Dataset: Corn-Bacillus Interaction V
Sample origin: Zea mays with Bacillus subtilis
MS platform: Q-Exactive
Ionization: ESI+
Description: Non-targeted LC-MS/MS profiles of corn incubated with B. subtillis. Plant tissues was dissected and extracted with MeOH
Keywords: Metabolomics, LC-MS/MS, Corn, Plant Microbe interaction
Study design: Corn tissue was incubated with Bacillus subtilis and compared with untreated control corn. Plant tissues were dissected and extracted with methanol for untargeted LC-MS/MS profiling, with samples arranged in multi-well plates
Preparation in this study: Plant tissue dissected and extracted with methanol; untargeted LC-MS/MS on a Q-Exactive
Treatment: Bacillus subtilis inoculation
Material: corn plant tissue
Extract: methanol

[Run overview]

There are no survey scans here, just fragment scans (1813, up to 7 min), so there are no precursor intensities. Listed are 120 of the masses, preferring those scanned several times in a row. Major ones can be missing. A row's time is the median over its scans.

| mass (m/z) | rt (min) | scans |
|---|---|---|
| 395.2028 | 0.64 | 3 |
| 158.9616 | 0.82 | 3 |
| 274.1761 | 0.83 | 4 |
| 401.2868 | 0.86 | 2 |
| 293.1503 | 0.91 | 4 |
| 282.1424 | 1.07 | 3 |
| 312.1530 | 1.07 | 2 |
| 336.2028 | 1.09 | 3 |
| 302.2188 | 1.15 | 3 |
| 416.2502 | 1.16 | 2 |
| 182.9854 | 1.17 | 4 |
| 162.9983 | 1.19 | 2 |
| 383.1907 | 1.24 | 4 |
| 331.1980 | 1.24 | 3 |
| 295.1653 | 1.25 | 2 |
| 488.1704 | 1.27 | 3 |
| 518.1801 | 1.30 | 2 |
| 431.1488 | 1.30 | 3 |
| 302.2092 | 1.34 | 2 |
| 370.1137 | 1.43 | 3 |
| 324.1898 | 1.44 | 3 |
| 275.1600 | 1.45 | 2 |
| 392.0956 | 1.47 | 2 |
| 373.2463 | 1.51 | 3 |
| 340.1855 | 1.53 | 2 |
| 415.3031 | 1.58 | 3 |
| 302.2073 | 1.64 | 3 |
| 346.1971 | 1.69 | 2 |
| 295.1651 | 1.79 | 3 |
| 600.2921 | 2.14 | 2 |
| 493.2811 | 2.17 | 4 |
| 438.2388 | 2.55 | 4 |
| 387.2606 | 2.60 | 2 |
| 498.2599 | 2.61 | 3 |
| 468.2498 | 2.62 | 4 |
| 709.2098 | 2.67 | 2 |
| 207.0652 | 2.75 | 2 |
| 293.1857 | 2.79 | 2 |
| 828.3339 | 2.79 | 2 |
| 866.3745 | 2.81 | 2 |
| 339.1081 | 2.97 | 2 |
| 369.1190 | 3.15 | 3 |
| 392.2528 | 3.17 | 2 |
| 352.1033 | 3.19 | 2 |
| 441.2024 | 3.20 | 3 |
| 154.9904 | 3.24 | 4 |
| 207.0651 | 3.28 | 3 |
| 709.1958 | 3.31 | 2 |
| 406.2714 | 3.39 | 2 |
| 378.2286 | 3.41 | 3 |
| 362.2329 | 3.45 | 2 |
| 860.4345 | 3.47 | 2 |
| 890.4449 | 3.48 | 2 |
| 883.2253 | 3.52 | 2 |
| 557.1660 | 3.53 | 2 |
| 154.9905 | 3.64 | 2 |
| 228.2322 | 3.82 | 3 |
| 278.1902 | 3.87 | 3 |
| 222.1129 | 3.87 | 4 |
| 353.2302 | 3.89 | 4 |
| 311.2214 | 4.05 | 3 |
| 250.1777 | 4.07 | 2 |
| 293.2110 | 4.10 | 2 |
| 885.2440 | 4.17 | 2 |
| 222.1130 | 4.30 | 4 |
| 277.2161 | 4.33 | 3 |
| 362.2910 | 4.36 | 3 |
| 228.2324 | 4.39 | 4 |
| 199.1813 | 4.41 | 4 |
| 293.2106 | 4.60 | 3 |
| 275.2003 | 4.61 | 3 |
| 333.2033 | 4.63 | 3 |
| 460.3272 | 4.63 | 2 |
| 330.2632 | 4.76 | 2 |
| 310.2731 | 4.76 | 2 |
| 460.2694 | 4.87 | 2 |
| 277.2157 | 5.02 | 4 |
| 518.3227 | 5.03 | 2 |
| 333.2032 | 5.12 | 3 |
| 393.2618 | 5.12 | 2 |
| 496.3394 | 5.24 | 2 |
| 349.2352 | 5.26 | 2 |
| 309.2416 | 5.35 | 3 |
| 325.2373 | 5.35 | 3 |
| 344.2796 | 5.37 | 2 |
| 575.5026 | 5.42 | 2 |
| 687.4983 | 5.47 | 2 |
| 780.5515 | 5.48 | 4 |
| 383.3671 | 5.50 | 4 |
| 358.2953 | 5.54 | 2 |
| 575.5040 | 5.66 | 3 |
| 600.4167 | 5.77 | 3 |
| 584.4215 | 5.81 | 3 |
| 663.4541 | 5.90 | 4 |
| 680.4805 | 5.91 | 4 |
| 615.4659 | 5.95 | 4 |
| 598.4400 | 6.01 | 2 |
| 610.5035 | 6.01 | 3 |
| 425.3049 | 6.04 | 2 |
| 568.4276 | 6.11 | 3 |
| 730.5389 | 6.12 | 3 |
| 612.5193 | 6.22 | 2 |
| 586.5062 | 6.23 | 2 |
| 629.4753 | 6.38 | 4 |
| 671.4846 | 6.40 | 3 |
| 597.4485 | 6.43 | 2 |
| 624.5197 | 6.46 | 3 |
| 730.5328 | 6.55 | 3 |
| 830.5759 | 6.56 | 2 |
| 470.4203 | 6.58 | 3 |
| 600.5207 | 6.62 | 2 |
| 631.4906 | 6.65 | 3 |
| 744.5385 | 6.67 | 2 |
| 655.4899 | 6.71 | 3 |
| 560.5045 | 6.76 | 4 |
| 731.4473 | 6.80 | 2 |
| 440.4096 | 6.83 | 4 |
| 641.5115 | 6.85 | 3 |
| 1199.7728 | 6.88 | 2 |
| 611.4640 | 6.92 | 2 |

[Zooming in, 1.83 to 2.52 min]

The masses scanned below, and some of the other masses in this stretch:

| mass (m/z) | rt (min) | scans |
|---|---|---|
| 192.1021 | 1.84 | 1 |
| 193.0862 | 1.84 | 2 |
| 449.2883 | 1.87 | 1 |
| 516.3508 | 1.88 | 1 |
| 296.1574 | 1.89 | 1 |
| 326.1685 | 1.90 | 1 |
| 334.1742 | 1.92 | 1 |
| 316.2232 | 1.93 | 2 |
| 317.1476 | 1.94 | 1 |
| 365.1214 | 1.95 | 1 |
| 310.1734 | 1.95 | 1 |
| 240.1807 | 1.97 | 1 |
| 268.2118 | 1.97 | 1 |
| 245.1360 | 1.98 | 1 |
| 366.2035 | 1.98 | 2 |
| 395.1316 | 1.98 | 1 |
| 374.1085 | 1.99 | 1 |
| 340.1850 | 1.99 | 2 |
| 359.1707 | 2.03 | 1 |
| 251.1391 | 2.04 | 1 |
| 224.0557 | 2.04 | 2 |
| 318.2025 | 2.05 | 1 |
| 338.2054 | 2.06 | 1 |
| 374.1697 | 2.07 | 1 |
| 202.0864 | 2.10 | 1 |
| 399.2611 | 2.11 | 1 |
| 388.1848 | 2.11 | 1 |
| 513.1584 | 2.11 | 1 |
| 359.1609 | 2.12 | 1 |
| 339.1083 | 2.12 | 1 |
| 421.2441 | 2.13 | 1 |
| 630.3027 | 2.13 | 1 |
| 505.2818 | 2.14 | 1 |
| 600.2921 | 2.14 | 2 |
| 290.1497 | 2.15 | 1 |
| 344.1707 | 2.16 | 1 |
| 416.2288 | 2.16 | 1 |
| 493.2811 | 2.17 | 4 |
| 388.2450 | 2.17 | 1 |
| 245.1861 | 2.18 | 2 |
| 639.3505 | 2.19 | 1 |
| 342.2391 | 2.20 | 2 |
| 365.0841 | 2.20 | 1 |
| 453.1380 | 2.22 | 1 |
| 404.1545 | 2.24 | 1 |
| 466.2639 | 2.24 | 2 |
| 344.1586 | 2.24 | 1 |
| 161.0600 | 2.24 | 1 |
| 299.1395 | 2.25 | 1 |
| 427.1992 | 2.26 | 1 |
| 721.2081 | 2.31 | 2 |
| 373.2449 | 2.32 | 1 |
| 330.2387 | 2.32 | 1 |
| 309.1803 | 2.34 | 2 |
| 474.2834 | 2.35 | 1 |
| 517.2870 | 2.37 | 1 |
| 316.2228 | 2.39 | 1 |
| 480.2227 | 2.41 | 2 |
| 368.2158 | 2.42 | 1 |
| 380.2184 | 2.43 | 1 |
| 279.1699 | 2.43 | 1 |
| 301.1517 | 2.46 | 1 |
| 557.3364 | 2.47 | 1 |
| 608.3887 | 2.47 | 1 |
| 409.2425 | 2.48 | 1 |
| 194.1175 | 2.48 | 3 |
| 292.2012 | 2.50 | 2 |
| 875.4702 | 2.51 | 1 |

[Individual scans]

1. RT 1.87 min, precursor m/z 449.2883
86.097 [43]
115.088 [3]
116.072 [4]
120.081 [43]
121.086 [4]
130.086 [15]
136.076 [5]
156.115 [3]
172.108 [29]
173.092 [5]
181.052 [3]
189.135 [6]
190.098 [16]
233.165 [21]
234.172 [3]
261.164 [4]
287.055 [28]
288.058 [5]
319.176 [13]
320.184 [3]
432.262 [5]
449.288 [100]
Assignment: Likely formula C22H36N6O4 ([M+H]+, ion C22H37N6O4+).
Peak formulas, by exact mass: 86.097 C5H12N+ | 120.081 C8H10N+ | 130.086 C6H12NO2+ | 136.076 C8H10NO+ | 172.108 C7H14N3O2+ | 173.092 C7H13N2O3+ | 189.135 C7H17N4O2+ | 190.098 C10H12N3O+ | 233.165 C14H21N2O+ | 234.172 C12H20N5+ | 319.176 C16H23N4O3+ | 432.262 C22H34N5O4+ loss of NH3 | 449.288 precursor

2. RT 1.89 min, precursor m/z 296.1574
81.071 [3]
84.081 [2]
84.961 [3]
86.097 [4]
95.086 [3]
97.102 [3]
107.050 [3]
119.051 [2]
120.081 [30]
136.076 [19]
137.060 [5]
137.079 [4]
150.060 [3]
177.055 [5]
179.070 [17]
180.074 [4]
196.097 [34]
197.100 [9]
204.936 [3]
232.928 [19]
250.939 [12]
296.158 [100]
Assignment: Likely formula C12H23N3O4 ([M+Na]+, ion C12H23N3NaO4+). Class: Carboxylic acids and derivatives. Another ion of the same compound would help confirm this.
Peak formulas, by exact mass: 81.071 C6H9+ | 84.081 C5H10N+ | 86.097 C5H12N+ | 95.086 C7H11+ | 97.102 C7H13+ | 120.081 C8H10N+ | 136.076 C8H10NO+ | 137.060 C8H9O2+ | 179.070 C10H11O3+ | 196.097 C10H14NO3+ | 296.158 precursor

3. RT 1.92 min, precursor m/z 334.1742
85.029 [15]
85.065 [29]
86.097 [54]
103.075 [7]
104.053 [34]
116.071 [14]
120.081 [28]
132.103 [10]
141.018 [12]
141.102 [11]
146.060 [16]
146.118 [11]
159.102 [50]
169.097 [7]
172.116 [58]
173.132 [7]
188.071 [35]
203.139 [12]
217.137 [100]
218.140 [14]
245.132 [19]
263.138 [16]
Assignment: Small ions: 159.102 C8H15O3+, 120.081 C8H10N+, 116.071 C5H10NO2+, 86.097 C5H12N+, 85.029 C4H5O2+.

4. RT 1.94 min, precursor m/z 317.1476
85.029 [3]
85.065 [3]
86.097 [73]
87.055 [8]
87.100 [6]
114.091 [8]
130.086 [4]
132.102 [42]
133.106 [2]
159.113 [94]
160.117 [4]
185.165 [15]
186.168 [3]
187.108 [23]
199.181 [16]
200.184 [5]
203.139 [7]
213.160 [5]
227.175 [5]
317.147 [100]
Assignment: Likely formula C15H22N2O4 ([M+Na]+, ion C15H22N2NaO4+). Class: Carboxylic acids and derivatives. Another ion of the same compound would help confirm this.
Peak formulas, by exact mass: 86.097 C5H12N+ | 87.055 C3H7N2O+ | 114.091 C6H12NO+ | 130.086 C6H12NO2+ | 132.102 C6H14NO2+ | 159.113 C7H15N2O2+ | 187.108 C8H15N2O3+ | 317.147 precursor

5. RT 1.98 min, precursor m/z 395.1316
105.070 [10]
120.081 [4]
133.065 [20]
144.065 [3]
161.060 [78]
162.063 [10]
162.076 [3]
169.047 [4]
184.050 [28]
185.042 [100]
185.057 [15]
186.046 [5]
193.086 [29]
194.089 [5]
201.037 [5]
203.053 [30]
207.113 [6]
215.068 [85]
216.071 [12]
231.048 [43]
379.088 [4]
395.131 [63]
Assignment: Likely formula C17H24O9 ([M+Na]+, ion C17H24NaO9+).
Peak formulas, by exact mass: 105.070 C8H9+ | 133.065 C9H9O+ | 161.060 C10H9O2+ | 184.050 C10H9NaO2+• | 185.042 C6H10NaO5+ | 185.057 C10H10NaO2+ | 193.086 C11H13O3+ | 201.037 C6H10NaO6+ | 203.053 C6H12NaO6+ | 215.068 C11H12NaO3+ | 231.048 C7H12NaO7+ | 395.131 precursor
Structure candidates for C17H24O9 [M+Na]+, most likely first: Isosyringin, COc1cc(C=CCOC2OC(CO)C(O)C(O)C2O)cc(OC)c1O 44% | Syringin, COc1cc(C=CCO)cc(OC)c1OC1OC(CO)C(O)C(O)C1O 5% | something else 51%

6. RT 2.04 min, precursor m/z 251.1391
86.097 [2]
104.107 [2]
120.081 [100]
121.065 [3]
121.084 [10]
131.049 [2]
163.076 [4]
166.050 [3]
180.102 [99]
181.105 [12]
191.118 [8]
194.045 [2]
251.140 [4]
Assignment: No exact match. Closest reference: Ala-phe, CC(N)C(=O)NC(Cc1ccccc1)C(=O)O ([M+H]+ 237.1234), shifted by +14.0157 (+CH2). Formula C13H18N2O3, [M+H]+. Treat the relationship as a lead only.
Peak formulas, by exact mass: 120.081 C8H10N+ | 121.065 C8H9O+ | 131.049 C9H7O+ | 163.076 C10H11O2+ loss of C3H8N2O | 166.050 C8H8NO3+ loss of C5H11N | 180.102 C10H14NO2+ loss of C3H5NO | 191.118 C11H15N2O+ loss of C2H4O2 | 251.140 precursor

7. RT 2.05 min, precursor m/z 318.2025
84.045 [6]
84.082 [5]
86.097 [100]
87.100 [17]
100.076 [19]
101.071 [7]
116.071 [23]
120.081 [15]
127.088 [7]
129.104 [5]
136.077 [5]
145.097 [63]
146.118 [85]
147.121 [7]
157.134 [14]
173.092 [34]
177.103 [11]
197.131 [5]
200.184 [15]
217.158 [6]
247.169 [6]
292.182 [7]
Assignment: Likely formula C14H27N3O5 ([M+H]+, ion C14H28N3O5+). Class: Polypeptides.
Peak formulas, by exact mass: 84.045 C4H6NO+ | 84.082 C5H10N+ | 86.097 C5H12N+ | 100.076 C5H10NO+ | 101.071 C4H9N2O+ | 116.071 C5H10NO2+ | 120.081 C8H10N+ | 145.097 C6H13N2O2+ | 146.118 C7H16NO2+ | 157.134 C8H17N2O+ | 173.092 C7H13N2O3+

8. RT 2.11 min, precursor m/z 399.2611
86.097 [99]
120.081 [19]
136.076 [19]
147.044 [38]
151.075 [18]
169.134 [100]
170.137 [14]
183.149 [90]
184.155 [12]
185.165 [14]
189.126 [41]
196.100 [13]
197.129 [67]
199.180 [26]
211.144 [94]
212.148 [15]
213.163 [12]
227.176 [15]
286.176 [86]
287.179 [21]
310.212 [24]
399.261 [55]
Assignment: Likely formula C19H34N4O5 ([M+H]+, ion C19H35N4O5+).
Peak formulas, by exact mass: 86.097 C5H12N+ | 120.081 C8H10N+ | 136.076 C8H10NO+ | 147.044 C9H7O2+ | 151.075 C9H11O2+ | 169.134 C9H17N2O+ | 183.149 C10H19N2O+ | 185.165 C10H21N2O+ | 196.100 C13H12N2+• | 197.129 C10H17N2O2+ | 199.180 C11H23N2O+ | 211.144 C11H19N2O2+ | 213.163 C16H21+ | 227.176 C12H23N2O2+ | 286.176 C13H24N3O4+ | 310.212 C16H28N3O3+ loss of C3H7NO2 | 399.261 precursor
Structure candidates for C19H34N4O5 [M+H]+, most likely first: CCC(C)C(N)C(=O)N1CCCC1C(=O)NC(C(=O)NC(C)C(=O)O)C(C)C (in silico) 7% | CC(C)CC(N)C(=O)N1CCCC1C(=O)NC(C(=O)NC(C)C(=O)O)C(C)C (in silico) 6% | something else 87%

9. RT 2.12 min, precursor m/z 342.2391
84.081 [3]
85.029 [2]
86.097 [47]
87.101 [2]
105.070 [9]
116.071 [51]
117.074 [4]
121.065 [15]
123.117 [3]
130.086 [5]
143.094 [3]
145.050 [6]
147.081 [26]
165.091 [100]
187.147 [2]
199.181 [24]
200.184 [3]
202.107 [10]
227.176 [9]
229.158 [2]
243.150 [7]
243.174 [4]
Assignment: Tentatively Ile-Ile-Pro, CCC(C)C(N)C(=O)NC(C(=O)N1CCCC1C(=O)O)C(C)CC or a related isomer (C17H31N3O4, [M+H]+).
Peak formulas, by exact mass: 86.097 C5H12N+ | 105.070 C8H9+ | 116.071 C5H10NO2+ | 121.065 C8H9O+ | 130.086 C6H12NO2+ | 145.050 C6H9O4+ | 147.081 C10H11O+ | 165.091 C10H13O2+ | 199.181 C11H23N2O+ | 202.107 C9H16NO4+ | 227.176 C12H23N2O2+ | 243.150 C15H19N2O+

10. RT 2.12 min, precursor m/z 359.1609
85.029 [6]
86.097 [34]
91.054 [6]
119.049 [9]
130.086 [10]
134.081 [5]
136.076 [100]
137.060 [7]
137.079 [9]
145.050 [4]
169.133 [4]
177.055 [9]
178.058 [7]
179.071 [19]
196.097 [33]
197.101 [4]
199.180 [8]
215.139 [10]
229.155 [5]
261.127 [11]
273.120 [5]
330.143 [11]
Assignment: Tentatively COC(=O)C(Cc1ccc(O)cc1)NC(=O)C(N)Cc1ccc(O)cc1 or a related isomer (C19H22N2O5, [M+H]+). Class: Carboxylic acids and derivatives.
Peak formulas, by exact mass: 85.029 C4H5O2+ | 86.097 C5H12N+ | 91.054 C7H7+ | 119.049 C8H7O+ | 130.086 C6H12NO2+ | 134.081 C5H12NO3+ | 136.076 C8H10NO+ | 137.060 C8H9O2+ | 177.055 C10H9O3+ | 179.071 C10H11O3+ | 196.097 C10H14NO3+

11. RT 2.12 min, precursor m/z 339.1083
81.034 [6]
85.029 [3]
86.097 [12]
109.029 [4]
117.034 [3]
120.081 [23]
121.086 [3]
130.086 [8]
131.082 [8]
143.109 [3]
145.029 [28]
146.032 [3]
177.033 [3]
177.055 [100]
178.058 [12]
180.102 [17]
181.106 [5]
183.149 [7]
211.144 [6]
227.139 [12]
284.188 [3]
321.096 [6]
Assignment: Mass differences fit C6H10O5 to 177.055. Small ions: 120.081 C8H10N+, 86.097 C5H12N+.

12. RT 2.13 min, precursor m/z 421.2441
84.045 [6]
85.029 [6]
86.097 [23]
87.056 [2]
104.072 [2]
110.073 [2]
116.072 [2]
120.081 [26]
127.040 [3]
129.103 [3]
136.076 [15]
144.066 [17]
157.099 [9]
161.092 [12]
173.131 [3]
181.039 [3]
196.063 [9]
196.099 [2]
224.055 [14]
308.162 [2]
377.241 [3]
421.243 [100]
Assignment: Appears at about the same time as scan 8, and the two masses fit one molecule, C19H34N4O5, as [M+H]+ there and [M+Na]+ here. Going by this scan only: Small ions: 144.066 C6H10NO3+, 129.103 C6H13N2O+, 127.040 C6H7O3+, 120.081 C8H10N+, 116.072 C5H10NO2+, 104.072 C4H10NO2+, 87.056 C3H7N2O+, 86.097 C5H12N+, 85.029 C4H5O2+, 84.045 C4H6NO+.

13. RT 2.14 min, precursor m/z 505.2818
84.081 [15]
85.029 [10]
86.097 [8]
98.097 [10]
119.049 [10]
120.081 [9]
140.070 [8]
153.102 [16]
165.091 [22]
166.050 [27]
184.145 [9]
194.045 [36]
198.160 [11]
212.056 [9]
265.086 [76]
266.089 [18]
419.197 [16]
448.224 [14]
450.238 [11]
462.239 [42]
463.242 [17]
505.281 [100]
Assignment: Ion formula probably C29H37N4O4+.
Peak formulas, by exact mass: 84.081 C5H10N+ | 85.029 C4H5O2+ | 86.097 C5H12N+ | 98.097 C6H12N+ | 119.049 C8H7O+ | 120.081 C8H10N+ | 140.070 C7H10NO2+ | 153.102 C8H13N2O+ | 165.091 C10H13O2+ | 166.050 C8H8NO3+ | 184.145 C9H18N3O+ | 194.045 C9H8NO4+ | 198.160 C10H20N3O+ | 265.086 C17H13O3+ | 419.197 C25H27N2O4+ loss of C4H10N2 | 448.224 C26H30N3O4+ loss of C3H7N | 450.238 C26H32N3O4+ loss of C3H5N | 462.239 C27H32N3O4+ loss of C2H5N | 505.281 precursor

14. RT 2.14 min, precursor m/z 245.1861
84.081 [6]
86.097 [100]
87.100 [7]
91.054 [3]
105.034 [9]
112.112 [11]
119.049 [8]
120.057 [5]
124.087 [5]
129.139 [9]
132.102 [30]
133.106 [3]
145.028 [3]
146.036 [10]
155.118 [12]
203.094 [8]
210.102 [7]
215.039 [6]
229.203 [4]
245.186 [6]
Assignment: Likely formula C12H24N2O3 ([M+H]+, ion C12H25N2O3+). Class: Carboxylic acids and derivatives.
Peak formulas, by exact mass: 84.081 C5H10N+ | 86.097 C5H12N+ | 105.034 C7H5O+ | 112.112 C7H14N+ | 119.049 C8H7O+ | 129.139 C7H17N2+ | 132.102 C6H14NO2+ | 155.118 C8H15N2O+ loss of C4H10O2 | 245.186 precursor

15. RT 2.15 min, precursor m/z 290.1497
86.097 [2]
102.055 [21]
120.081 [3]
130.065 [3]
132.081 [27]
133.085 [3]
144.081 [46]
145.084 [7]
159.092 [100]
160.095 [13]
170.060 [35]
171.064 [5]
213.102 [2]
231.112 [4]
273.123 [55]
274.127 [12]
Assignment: Likely formula C15H19N3O3 ([M+H]+, ion C15H20N3O3+). Class: Carboxylic acids and derivatives.
Peak formulas, by exact mass: 102.055 C4H8NO2+ | 132.081 C9H10N+ | 144.081 C10H10N+ | 159.092 C10H11N2+ | 170.060 C11H8NO+ | 231.112 C13H15N2O2+ loss of C2H5NO | 273.123 C15H17N2O3+ loss of NH3
Structure candidates for C15H19N3O3 [M+H]+, most likely first: CC(C)(NC(=O)C(N)Cc1c[nH]c2ccccc12)C(=O)O 21% | COC(=O)C(C)NC(=O)C(N)Cc1c[nH]c2ccccc12 7% | something else 72%

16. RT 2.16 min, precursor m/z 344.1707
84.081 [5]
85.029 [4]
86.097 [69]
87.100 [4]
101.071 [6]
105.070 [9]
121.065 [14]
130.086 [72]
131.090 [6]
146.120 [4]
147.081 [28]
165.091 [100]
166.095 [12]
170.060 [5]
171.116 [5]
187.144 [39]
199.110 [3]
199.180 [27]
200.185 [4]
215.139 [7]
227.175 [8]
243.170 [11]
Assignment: Small ions: 105.070 C8H9+, 101.071 C4H9N2O+, 86.097 C5H12N+.

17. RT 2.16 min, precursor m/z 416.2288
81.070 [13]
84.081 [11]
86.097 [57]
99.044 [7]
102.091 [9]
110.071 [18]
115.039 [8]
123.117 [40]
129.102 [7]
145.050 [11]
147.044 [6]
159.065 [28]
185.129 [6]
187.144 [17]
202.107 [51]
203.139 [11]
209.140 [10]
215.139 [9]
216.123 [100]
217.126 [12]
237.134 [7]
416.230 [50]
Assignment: Likely formula C20H33NO8 ([M+H]+, ion C20H34NO8+). A better scan would help confirm this.
Peak formulas, by exact mass: 81.070 C6H9+ | 84.081 C5H10N+ | 86.097 C5H12N+ | 99.044 C5H7O2+ | 102.091 C5H12NO+ | 115.039 C5H7O3+ | 123.117 C9H15+ | 145.050 C6H9O4+ | 147.044 C9H7O2+ | 159.065 C7H11O4+ | 202.107 C9H16NO4+ | 209.140 C12H19NO2+• | 216.123 C10H18NO4+ | 237.134 C10H21O6+ | 416.230 precursor

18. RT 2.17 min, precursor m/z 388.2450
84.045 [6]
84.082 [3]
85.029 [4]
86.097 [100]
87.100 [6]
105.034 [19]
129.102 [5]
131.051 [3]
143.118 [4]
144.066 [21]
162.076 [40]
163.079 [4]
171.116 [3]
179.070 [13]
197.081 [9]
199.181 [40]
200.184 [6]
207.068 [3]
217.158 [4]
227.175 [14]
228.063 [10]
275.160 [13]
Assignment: Likely formula C18H33N3O6 ([M+H]+, ion C18H34N3O6+).
Peak formulas, by exact mass: 84.045 C4H6NO+ | 86.097 C5H12N+ | 105.034 C7H5O+ | 129.102 C6H13N2O+ | 143.118 C7H15N2O+ | 144.066 C6H10NO3+ | 162.076 C6H12NO4+ | 179.070 C10H11O3+ | 197.081 C10H13O4+ | 199.181 C11H23N2O+ | 227.175 C12H23N2O2+ | 228.063 C10H12O6+• | 275.160 C12H23N2O5+

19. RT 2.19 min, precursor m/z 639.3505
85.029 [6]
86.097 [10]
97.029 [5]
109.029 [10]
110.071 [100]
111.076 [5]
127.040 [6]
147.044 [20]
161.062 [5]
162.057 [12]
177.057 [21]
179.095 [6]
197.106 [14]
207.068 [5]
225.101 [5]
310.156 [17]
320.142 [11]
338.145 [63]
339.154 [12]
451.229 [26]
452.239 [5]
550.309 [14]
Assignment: Small ions: 109.029 C6H5O2+, 86.097 C5H12N+, 85.029 C4H5O2+.

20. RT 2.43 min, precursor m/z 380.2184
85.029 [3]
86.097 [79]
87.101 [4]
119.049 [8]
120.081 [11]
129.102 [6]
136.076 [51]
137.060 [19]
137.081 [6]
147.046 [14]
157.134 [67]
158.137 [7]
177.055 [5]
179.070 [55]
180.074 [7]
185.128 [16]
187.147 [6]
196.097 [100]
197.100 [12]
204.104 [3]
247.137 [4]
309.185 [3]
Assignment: Tentatively Thr-Ile-Phe, CCC(C)C(NC(=O)C(N)C(C)O)C(=O)NC(Cc1ccccc1)C(=O)O or a related isomer (C19H29N3O5, [M+H]+). A better scan would help confirm this.
Peak formulas, by exact mass: 86.097 C5H12N+ | 119.049 C8H7O+ | 120.081 C8H10N+ | 129.102 C6H13N2O+ | 136.076 C8H10NO+ | 137.060 C8H9O2+ | 157.134 C8H17N2O+ | 177.055 C10H9O3+ | 179.070 C10H11O3+ | 185.128 C9H17N2O2+ | 196.097 C10H14NO3+
Structure candidates for C19H29N3O5 [M+H]+, most likely first: Thr-Ile-Phe, CCC(C)C(NC(=O)C(N)C(C)O)C(=O)NC(Cc1ccccc1)C(=O)O 35% | Thr-Leu-Phe, CC(C)CC(NC(=O)C(N)C(C)O)C(=O)NC(Cc1ccccc1)C(=O)O 6% | something else 59%

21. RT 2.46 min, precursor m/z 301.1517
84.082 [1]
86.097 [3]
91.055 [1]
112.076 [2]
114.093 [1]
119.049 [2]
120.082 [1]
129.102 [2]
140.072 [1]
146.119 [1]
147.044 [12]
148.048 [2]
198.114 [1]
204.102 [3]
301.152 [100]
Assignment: Ion formula probably C15H22N2NaO3+. The call may need more than this one scan.
Peak formulas, by exact mass: 84.082 C5H10N+ | 86.097 C5H12N+ | 91.055 C7H7+ | 112.076 C6H10NO+ | 119.049 C8H7O+ | 129.102 C6H13N2O+ | 147.044 C9H7O2+ | 204.102 C12H14NO2+ loss of C3H8NNaO | 301.152 precursor

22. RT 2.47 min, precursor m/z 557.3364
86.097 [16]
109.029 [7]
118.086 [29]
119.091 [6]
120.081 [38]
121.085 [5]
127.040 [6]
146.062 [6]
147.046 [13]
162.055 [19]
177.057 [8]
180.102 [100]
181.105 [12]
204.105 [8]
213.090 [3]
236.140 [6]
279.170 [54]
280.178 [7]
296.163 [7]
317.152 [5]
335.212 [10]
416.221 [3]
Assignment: Possibly a dimer of the ion at 279.170. Small ions: 120.081 C8H10N+, 118.086 C5H12NO2+, 109.029 C6H5O2+, 86.097 C5H12N+.

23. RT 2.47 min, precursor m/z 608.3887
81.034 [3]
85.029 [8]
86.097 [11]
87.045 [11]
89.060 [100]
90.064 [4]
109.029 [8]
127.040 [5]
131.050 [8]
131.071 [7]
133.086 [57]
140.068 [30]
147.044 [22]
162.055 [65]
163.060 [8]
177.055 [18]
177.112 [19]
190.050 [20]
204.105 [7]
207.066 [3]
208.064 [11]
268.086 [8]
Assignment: Ion formula probably C26H58NO14+. A better scan would help confirm this.
Peak formulas, by exact mass: 85.029 C4H5O2+ | 87.045 C4H7O2+ | 89.060 C4H9O2+ | 109.029 C6H5O2+ | 127.040 C6H7O3+ | 131.071 C6H11O3+ | 133.086 C6H13O3+ | 147.044 C9H7O2+ | 162.055 C9H8NO2+ | 177.055 C10H9O3+ | 177.112 C8H17O4+ | 190.050 C10H8NO3+

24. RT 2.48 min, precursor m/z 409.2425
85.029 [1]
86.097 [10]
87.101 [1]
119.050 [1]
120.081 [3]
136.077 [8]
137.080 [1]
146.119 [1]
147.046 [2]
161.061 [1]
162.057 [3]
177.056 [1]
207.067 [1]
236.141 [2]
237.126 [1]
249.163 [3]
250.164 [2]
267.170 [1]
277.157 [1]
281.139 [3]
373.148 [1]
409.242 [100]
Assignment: Ion formula probably C18H34N4NaO5+. Another ion of the same compound would help confirm this.
Peak formulas, by exact mass: 85.029 C4H5O2+ | 86.097 C5H12N+ | 120.081 C8H10N+ | 250.164 C11H24NO5+ | 267.170 C14H23N2O3+ | 281.139 C15H21O5+ | 409.242 precursor

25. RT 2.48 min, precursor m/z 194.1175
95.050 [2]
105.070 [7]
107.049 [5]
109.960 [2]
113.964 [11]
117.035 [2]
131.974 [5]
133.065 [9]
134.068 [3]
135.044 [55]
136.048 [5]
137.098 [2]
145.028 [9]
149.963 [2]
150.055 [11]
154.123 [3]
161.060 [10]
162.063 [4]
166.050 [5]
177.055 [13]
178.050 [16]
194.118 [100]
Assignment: Likely formula C11H15NO2 ([M+H]+, ion C11H16NO2+).
Peak formulas, by exact mass: 105.070 C8H9+ loss of C3H7NO2 | 107.049 C7H7O+ loss of C4H9NO | 133.065 C9H9O+ loss of C2H7NO | 135.044 C8H7O2+ loss of C3H9N | 150.055 C8H8NO2+ loss of C3H8 | 194.118 precursor

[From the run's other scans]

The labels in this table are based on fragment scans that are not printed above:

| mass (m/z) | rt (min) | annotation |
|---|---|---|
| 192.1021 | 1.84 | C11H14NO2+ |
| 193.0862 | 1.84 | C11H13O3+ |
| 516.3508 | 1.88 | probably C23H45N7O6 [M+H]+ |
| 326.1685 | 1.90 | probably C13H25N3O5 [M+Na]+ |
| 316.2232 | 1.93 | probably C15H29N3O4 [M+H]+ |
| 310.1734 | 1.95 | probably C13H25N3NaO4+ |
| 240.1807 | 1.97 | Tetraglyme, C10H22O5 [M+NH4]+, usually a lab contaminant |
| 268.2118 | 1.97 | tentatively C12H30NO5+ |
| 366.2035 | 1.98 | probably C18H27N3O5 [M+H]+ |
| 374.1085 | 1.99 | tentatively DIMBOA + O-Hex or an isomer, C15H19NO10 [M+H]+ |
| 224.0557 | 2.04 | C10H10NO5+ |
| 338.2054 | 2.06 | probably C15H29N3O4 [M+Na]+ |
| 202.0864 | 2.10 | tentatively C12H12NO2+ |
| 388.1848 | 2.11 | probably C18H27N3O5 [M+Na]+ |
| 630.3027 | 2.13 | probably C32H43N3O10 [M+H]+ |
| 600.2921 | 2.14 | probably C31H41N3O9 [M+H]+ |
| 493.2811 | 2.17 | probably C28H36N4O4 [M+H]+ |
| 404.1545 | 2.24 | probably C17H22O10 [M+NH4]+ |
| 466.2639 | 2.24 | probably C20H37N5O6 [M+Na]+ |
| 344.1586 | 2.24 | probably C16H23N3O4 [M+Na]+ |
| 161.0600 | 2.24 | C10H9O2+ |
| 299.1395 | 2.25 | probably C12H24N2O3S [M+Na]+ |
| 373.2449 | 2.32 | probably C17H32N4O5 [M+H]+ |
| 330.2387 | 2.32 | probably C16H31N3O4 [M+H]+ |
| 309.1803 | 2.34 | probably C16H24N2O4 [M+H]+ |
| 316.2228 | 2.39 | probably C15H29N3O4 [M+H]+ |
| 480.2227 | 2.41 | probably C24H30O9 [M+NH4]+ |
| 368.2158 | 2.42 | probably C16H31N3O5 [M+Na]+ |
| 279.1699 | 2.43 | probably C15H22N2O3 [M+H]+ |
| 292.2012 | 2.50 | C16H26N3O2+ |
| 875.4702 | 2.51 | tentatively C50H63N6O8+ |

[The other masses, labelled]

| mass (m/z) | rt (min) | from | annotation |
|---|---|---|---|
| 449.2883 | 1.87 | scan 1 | probably C22H36N6O4 [M+H]+ |
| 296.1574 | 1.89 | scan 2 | probably C12H23N3O4 [M+Na]+ |
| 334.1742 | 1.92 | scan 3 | unassigned |
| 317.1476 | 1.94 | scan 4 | probably C15H22N2O4 [M+Na]+ |
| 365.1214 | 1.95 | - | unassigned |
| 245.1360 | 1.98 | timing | probably [M+Na]+ of the molecule that gives 240.1807 (Tetraglyme), usually a lab contaminant |
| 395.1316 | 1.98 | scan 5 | probably C17H24O9 [M+Na]+ |
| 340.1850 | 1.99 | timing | probably [M+Na]+ of the molecule that gives 318.2025 (C14H27N3O5) |
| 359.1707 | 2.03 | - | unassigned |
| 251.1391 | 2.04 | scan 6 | probably C13H18N2O3 [M+H]+ |
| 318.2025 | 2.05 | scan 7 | probably C14H27N3O5 [M+H]+ |
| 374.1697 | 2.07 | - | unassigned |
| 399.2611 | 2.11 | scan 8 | probably C19H34N4O5 [M+H]+ |
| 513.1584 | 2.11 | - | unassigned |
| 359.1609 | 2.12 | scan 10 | tentatively COC(=O)C(Cc1ccc(O)cc1)NC(=O)C(N)Cc1ccc(O)cc1 or an isomer, C19H22N2O5 [M+H]+ |
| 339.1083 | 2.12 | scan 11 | unassigned |
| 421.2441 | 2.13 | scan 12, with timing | probably [M+Na]+ of the molecule that gives 399.2611 (C19H34N4O5) |
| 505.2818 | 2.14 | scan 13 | tentatively C29H37N4O4+ |
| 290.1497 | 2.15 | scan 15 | probably C15H19N3O3 [M+H]+ |
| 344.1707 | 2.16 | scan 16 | unassigned |
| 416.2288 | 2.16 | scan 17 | probably C20H33NO8 [M+H]+ |
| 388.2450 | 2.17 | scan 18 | probably C18H33N3O6 [M+H]+ |
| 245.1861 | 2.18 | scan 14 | probably C12H24N2O3 [M+H]+ |
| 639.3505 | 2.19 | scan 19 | unassigned |
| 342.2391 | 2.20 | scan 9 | tentatively Ile-Ile-Pro or an isomer, C17H31N3O4 [M+H]+ |
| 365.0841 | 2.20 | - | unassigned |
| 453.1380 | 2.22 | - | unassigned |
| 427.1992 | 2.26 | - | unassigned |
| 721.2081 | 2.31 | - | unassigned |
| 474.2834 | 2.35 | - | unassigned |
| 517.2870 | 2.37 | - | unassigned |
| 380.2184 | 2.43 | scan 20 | tentatively Thr-Ile-Phe or an isomer, C19H29N3O5 [M+H]+ |
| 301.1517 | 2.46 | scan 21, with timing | probably [M+Na]+ of the molecule that gives 279.1699 (C15H22N2O3) |
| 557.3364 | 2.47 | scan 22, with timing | probably [2M+H]+ of the molecule that gives 279.1699 (C15H22N2O3) |
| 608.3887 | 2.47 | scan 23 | tentatively C26H58NO14+ |
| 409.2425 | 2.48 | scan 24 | tentatively C18H34N4NaO5+ |
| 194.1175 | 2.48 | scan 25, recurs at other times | probably C11H15NO2 [M+H]+ (perhaps background, or a peak's tail) |

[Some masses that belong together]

- At 1.97 min, 2 masses probably come from one molecule, Tetraglyme (C10H22O5), usually a lab contaminant: 240.1807 [M+NH4]+ and 245.1360 [M+Na]+.
- At 2.05 min, 2 masses probably come from one molecule, C14H27N3O5: 318.2025 [M+H]+ and 340.1850 [M+Na]+.
- At 2.11 min, 2 masses probably come from one molecule, C19H34N4O5: 399.2611 [M+H]+ and 421.2441 [M+Na]+.
- At 2.43 min, 3 masses probably come from one molecule, C15H22N2O3: 279.1699 [M+H]+, 301.1517 [M+Na]+ and 557.3364 [2M+H]+.